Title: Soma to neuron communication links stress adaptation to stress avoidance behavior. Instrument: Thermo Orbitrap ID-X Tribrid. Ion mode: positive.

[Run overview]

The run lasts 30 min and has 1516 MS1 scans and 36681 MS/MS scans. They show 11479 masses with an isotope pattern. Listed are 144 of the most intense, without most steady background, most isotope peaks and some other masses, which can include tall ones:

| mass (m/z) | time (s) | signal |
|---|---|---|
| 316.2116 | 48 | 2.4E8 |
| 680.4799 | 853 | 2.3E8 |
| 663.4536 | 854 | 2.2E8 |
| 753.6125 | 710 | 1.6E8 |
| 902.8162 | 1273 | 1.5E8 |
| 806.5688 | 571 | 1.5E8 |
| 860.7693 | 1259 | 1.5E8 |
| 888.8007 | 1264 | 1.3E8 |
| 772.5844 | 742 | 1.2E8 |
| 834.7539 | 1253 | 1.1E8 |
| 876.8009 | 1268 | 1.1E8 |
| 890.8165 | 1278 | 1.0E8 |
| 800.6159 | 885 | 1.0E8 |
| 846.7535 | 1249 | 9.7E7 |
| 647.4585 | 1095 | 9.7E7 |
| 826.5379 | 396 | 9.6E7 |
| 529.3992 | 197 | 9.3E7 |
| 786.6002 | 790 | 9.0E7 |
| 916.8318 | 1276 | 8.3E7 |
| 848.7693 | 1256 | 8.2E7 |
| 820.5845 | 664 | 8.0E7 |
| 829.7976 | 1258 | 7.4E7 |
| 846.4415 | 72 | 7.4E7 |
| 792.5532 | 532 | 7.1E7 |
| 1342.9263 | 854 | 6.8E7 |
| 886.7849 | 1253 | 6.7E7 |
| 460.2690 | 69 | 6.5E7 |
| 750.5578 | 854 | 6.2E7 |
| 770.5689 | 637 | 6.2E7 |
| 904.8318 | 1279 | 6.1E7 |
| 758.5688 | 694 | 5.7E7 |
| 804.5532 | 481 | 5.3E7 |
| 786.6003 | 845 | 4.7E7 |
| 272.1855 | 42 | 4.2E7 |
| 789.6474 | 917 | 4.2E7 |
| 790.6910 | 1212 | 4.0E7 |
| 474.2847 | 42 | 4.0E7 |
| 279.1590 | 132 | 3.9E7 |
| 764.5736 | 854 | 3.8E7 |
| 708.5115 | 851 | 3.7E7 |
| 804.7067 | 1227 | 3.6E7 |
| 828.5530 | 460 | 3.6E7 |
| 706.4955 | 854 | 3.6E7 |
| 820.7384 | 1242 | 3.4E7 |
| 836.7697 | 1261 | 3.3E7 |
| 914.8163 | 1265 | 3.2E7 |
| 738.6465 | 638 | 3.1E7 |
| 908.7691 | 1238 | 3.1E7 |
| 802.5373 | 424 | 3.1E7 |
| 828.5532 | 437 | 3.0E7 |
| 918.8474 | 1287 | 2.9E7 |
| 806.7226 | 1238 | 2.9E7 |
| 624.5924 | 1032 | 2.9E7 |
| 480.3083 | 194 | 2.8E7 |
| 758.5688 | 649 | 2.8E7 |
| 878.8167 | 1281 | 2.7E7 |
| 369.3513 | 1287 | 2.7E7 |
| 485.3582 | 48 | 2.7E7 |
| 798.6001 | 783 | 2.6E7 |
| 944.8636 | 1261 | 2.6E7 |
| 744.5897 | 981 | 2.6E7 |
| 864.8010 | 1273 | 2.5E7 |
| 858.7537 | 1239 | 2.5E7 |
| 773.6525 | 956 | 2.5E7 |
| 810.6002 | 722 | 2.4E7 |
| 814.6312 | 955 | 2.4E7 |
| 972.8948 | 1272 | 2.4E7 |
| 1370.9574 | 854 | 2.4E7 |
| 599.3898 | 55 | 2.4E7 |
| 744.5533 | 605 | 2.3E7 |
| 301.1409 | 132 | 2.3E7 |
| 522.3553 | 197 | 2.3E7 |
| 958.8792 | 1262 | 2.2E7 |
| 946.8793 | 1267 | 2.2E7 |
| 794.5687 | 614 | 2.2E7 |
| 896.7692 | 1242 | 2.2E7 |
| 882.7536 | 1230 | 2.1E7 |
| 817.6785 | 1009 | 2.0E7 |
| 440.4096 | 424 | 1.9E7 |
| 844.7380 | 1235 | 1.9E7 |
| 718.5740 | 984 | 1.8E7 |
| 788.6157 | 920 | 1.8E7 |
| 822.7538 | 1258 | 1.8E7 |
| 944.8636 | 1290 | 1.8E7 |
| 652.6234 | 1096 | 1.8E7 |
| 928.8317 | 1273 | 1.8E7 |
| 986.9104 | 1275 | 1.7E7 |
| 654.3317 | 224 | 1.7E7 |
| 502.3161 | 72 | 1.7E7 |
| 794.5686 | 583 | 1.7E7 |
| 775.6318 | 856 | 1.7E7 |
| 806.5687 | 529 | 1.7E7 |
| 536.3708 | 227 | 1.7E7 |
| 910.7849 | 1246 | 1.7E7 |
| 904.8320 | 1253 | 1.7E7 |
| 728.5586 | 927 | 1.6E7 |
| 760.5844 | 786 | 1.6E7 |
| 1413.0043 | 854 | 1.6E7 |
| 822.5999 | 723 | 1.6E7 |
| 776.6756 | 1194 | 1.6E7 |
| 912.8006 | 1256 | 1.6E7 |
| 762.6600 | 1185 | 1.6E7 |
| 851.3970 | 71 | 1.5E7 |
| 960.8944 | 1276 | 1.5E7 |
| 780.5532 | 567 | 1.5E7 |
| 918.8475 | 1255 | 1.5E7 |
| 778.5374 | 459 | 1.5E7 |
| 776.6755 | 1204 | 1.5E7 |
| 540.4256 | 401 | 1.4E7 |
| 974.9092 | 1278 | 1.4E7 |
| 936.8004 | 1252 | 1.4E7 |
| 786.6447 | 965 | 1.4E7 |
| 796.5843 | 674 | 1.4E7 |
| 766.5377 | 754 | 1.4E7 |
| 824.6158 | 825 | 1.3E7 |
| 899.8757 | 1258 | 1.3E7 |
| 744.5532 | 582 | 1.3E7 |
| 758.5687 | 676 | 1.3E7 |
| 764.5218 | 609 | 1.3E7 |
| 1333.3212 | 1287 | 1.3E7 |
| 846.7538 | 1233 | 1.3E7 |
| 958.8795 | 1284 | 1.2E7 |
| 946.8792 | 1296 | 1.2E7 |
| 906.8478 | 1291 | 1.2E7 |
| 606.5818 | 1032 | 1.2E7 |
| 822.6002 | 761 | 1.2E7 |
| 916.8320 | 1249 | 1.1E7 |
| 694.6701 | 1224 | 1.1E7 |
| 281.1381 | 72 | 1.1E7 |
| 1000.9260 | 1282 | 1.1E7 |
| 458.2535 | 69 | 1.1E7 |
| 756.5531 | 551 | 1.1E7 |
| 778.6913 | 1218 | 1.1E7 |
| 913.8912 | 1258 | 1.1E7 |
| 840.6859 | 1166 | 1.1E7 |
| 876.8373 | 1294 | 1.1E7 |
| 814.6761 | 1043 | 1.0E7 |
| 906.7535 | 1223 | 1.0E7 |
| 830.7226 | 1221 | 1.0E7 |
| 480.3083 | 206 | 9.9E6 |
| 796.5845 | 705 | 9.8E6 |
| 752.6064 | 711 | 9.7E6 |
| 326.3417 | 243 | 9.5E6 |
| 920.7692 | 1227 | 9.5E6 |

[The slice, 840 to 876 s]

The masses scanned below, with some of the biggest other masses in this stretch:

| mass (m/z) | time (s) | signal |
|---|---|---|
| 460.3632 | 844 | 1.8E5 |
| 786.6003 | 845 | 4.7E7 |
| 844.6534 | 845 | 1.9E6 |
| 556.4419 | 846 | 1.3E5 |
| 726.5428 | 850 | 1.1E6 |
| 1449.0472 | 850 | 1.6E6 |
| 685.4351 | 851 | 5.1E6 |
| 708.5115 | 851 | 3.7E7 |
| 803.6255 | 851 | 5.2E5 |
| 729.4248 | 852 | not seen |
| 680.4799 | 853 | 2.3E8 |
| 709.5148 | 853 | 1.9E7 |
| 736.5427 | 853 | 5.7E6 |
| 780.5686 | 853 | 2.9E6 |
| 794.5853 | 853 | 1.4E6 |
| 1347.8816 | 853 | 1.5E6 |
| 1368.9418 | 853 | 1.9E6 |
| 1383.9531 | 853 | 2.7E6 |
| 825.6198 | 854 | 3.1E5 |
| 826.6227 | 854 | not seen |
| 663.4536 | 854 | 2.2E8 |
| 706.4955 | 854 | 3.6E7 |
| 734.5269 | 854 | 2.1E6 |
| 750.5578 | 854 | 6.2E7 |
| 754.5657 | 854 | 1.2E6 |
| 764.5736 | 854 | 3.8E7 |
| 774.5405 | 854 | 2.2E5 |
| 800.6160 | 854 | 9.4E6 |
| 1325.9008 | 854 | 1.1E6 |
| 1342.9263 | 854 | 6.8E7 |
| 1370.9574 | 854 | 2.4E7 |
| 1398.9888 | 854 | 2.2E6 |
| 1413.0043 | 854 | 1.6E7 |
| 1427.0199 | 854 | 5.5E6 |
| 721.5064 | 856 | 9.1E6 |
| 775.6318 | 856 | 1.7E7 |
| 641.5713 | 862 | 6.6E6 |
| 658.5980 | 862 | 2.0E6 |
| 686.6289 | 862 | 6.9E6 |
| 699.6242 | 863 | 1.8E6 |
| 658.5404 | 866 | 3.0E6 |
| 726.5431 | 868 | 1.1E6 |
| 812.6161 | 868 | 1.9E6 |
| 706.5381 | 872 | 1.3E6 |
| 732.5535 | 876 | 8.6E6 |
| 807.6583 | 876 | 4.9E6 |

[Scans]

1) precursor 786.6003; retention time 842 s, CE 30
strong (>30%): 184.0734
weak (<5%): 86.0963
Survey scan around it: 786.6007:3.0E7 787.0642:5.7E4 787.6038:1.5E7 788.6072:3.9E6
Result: The ion is C44H85NO8P+.

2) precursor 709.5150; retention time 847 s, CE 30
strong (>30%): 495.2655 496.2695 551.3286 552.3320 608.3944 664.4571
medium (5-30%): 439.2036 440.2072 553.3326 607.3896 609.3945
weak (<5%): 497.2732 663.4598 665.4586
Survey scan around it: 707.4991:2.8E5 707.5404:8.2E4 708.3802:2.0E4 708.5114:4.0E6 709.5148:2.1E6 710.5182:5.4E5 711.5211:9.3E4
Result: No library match. Formula candidates: C43H69N2O6+, score 0.11. Precursor loses C2H7N to 664.4571.

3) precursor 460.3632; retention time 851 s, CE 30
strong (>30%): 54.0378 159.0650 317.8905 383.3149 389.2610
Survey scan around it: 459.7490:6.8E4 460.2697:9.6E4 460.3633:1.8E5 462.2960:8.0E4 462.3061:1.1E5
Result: Tentative composition C25H50NO6+.

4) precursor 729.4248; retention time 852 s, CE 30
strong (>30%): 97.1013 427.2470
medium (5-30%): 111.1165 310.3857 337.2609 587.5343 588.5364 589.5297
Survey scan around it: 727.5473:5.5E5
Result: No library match. Formula: undetermined. Small ions: 111.1165 C8H15+, 97.1013 C7H13+.

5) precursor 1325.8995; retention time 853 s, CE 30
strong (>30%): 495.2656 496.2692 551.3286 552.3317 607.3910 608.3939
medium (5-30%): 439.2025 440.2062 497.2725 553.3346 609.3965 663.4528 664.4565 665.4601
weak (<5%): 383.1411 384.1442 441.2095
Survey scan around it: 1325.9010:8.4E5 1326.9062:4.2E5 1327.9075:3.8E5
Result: Tentative composition C84H127O8P2+. This ion alone may not settle the call. Much of the strong signal is not assigned to this ion.

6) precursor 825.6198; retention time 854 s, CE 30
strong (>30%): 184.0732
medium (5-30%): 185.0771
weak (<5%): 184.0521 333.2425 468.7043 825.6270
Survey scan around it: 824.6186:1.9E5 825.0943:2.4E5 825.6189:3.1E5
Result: Tentative composition C47H87NO8P+.

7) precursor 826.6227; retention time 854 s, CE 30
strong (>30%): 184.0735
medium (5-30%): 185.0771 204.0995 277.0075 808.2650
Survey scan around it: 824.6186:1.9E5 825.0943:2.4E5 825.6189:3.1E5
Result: Tentative composition C47H87NO8P+.

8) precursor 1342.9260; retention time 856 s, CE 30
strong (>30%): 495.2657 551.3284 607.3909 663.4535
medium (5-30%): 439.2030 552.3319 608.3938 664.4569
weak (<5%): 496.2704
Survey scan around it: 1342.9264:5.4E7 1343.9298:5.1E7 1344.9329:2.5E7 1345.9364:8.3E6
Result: Comes out with scan 5, and the two masses fit one molecule, C84H126O8P2, as [M+H]+ there and [M+NH4]+ here. That would make the ion C84H130NO8P2+.

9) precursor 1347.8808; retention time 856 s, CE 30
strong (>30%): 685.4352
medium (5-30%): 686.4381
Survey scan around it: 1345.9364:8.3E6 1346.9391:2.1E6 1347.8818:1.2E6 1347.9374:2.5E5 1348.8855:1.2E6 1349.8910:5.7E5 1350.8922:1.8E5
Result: Appears at about the same time as scan 5, and together they fit one molecule, C84H126O8P2, as [M+H]+ there and [M+Na]+ here. That would make the ion C84H126NaO8P2+.

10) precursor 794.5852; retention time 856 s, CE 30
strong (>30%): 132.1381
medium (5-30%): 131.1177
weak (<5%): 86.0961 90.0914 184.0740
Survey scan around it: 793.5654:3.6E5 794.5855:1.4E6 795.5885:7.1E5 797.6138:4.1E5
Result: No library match. Formula: undetermined. Small ions: 132.1381 C7H18NO+, 131.1177 C6H15N2O+.

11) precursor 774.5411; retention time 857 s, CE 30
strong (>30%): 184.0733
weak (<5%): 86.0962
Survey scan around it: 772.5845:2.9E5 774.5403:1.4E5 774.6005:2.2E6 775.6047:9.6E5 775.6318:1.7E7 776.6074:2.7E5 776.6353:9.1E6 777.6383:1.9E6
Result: Tentative composition C43H78NNaO7P+. This ion alone may not settle the call. The spectrum may be mixed.

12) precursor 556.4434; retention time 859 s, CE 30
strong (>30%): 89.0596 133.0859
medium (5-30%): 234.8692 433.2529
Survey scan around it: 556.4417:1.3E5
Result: Tentative composition C28H62NO9+. This scan alone may not settle the call.
Candidates for C28H58O9 [M+NH4]+, with the chance of each: 0.24 Octaethylene glycol monododecyl ether, CCCCCCCCCCCCOCCOCCOCCOCCOCCOCCOCCOCCO | 0.05 CCCCCCOCCOCCOCCOCCOCCOCCOCCOCCOCCCCCC | 0.04 CCCCCCCOCCOCCOCCOCCOCCOCCOCCOCCOCCCCC | 0.67 none of these

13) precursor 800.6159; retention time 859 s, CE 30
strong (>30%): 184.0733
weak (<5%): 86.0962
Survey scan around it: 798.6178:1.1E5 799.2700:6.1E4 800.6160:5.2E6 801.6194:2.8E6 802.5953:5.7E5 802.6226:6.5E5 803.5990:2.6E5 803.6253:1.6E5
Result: Ion C45H87NO8P+, likely [M+H]+ of C45H86NO8P; structure open.

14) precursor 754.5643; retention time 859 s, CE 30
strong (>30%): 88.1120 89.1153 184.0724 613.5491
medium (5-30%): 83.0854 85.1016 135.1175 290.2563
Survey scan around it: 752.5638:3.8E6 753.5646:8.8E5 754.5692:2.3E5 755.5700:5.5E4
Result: Tentative composition C43H79NO7P+. What was isolated is the M+2 isotope of that ion.

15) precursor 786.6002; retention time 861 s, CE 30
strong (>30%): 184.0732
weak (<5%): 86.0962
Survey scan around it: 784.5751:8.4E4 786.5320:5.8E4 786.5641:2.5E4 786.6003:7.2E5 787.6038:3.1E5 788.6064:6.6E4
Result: [M+H]+ of PC 36:2, C44H84NO8P (rule-based lipid annotation).

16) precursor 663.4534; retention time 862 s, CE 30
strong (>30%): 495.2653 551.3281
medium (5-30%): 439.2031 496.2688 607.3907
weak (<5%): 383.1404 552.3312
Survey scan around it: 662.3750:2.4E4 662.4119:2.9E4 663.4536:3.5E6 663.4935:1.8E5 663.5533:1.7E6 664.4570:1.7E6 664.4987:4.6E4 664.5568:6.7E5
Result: [M+H]+, C42H63O4P, CC(C)(C)c1ccc(OP(=O)(Oc2ccc(C(C)(C)C)cc2C(C)(C)C)Oc2ccc(C(C)(C)C)cc2C(C)(C)C)c(C(C)(C)C)c1, Tris(2,4-di-tert-butylphenyl)phosphate [level 2]

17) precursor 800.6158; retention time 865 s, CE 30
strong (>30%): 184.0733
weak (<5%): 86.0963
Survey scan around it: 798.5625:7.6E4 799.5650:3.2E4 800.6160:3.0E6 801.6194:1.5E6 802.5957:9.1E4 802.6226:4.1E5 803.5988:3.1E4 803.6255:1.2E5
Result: Ion C45H87NO8P+, likely [M+H]+ of C45H86NO8P; structure open.

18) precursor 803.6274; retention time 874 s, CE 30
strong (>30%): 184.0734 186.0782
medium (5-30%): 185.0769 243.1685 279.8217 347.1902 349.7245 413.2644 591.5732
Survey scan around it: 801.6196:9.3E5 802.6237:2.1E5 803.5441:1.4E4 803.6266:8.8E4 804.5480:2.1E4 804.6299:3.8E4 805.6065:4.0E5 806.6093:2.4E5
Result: The ion is C44H88N2O8P+. This ion alone may not settle the call.

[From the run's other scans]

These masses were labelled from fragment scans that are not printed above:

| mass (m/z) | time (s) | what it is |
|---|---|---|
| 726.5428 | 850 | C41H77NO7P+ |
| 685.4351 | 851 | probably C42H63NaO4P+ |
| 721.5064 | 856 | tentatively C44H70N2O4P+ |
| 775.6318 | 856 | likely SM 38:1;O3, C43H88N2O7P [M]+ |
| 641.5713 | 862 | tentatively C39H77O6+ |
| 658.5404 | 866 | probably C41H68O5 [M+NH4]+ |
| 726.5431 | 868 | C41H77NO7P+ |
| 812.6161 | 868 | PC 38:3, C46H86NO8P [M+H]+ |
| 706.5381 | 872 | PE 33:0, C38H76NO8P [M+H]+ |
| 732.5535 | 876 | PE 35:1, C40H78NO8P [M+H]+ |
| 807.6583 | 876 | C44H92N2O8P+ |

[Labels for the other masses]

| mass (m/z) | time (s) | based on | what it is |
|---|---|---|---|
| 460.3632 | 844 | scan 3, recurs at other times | tentatively C25H50NO6+ (perhaps background, or a peak's tail) |
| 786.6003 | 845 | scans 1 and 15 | PC 36:2, C44H84NO8P [M+H]+ |
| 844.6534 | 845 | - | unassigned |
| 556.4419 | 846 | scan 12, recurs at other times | tentatively C28H62NO9+ (perhaps background, or a peak's tail) |
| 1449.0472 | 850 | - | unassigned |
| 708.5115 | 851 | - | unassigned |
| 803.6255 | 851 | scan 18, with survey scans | probably an isotope peak of 800.6160, and not the ion that its scan alone suggests |
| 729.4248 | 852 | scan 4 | unassigned |
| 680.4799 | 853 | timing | probably [M+NH4]+ of the molecule that gives 663.4536 (putatively Tris(2,4-di-tert-butylphenyl)phosphate), usually a lab contaminant |
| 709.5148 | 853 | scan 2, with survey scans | probably an isotope peak of 708.5115 |
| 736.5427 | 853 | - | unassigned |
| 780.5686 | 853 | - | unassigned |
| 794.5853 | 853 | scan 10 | unassigned |
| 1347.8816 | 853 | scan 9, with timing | probably [2M+Na]+ of the molecule that gives 663.4536 (putatively Tris(2,4-di-tert-butylphenyl)phosphate), usually a lab contaminant |
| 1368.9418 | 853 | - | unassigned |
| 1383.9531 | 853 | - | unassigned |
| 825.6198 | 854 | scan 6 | perhaps an isotope peak of C47H87NO8P+ |
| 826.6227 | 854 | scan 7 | perhaps an isotope peak of C47H87NO8P+ (not in the survey scan, so doubtful) |
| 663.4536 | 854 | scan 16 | putatively Tris(2,4-di-tert-butylphenyl)phosphate, C42H63O4P [M+H]+, usually a lab contaminant |
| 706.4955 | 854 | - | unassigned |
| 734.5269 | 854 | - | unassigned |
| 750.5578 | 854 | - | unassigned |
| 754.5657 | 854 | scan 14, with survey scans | probably an isotope peak of 750.5578 |
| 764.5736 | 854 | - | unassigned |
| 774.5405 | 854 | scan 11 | tentatively C43H78NNaO7P+ (the spectrum may be mixed) |
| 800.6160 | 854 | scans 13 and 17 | probably C45H86NO8P [M+H]+ |
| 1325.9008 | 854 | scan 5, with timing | probably [2M+H]+ of the molecule that gives 663.4536 (putatively Tris(2,4-di-tert-butylphenyl)phosphate), usually a lab contaminant |
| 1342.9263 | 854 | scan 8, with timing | probably [2M+NH4]+ of the molecule that gives 663.4536 (putatively Tris(2,4-di-tert-butylphenyl)phosphate), usually a lab contaminant |
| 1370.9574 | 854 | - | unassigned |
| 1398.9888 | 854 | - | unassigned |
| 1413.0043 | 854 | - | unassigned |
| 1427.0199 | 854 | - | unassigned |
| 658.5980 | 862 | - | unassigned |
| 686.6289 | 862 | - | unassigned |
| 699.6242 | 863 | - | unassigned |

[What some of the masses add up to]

- At 854 s, 5 masses probably come from one molecule, putatively Tris(2,4-di-tert-butylphenyl)phosphate (C42H63O4P), usually a lab contaminant: 663.4536 [M+H]+, 680.4799 [M+NH4]+, 1325.9008 [2M+H]+, 1347.8816 [2M+Na]+ and 1342.9263 [2M+NH4]+.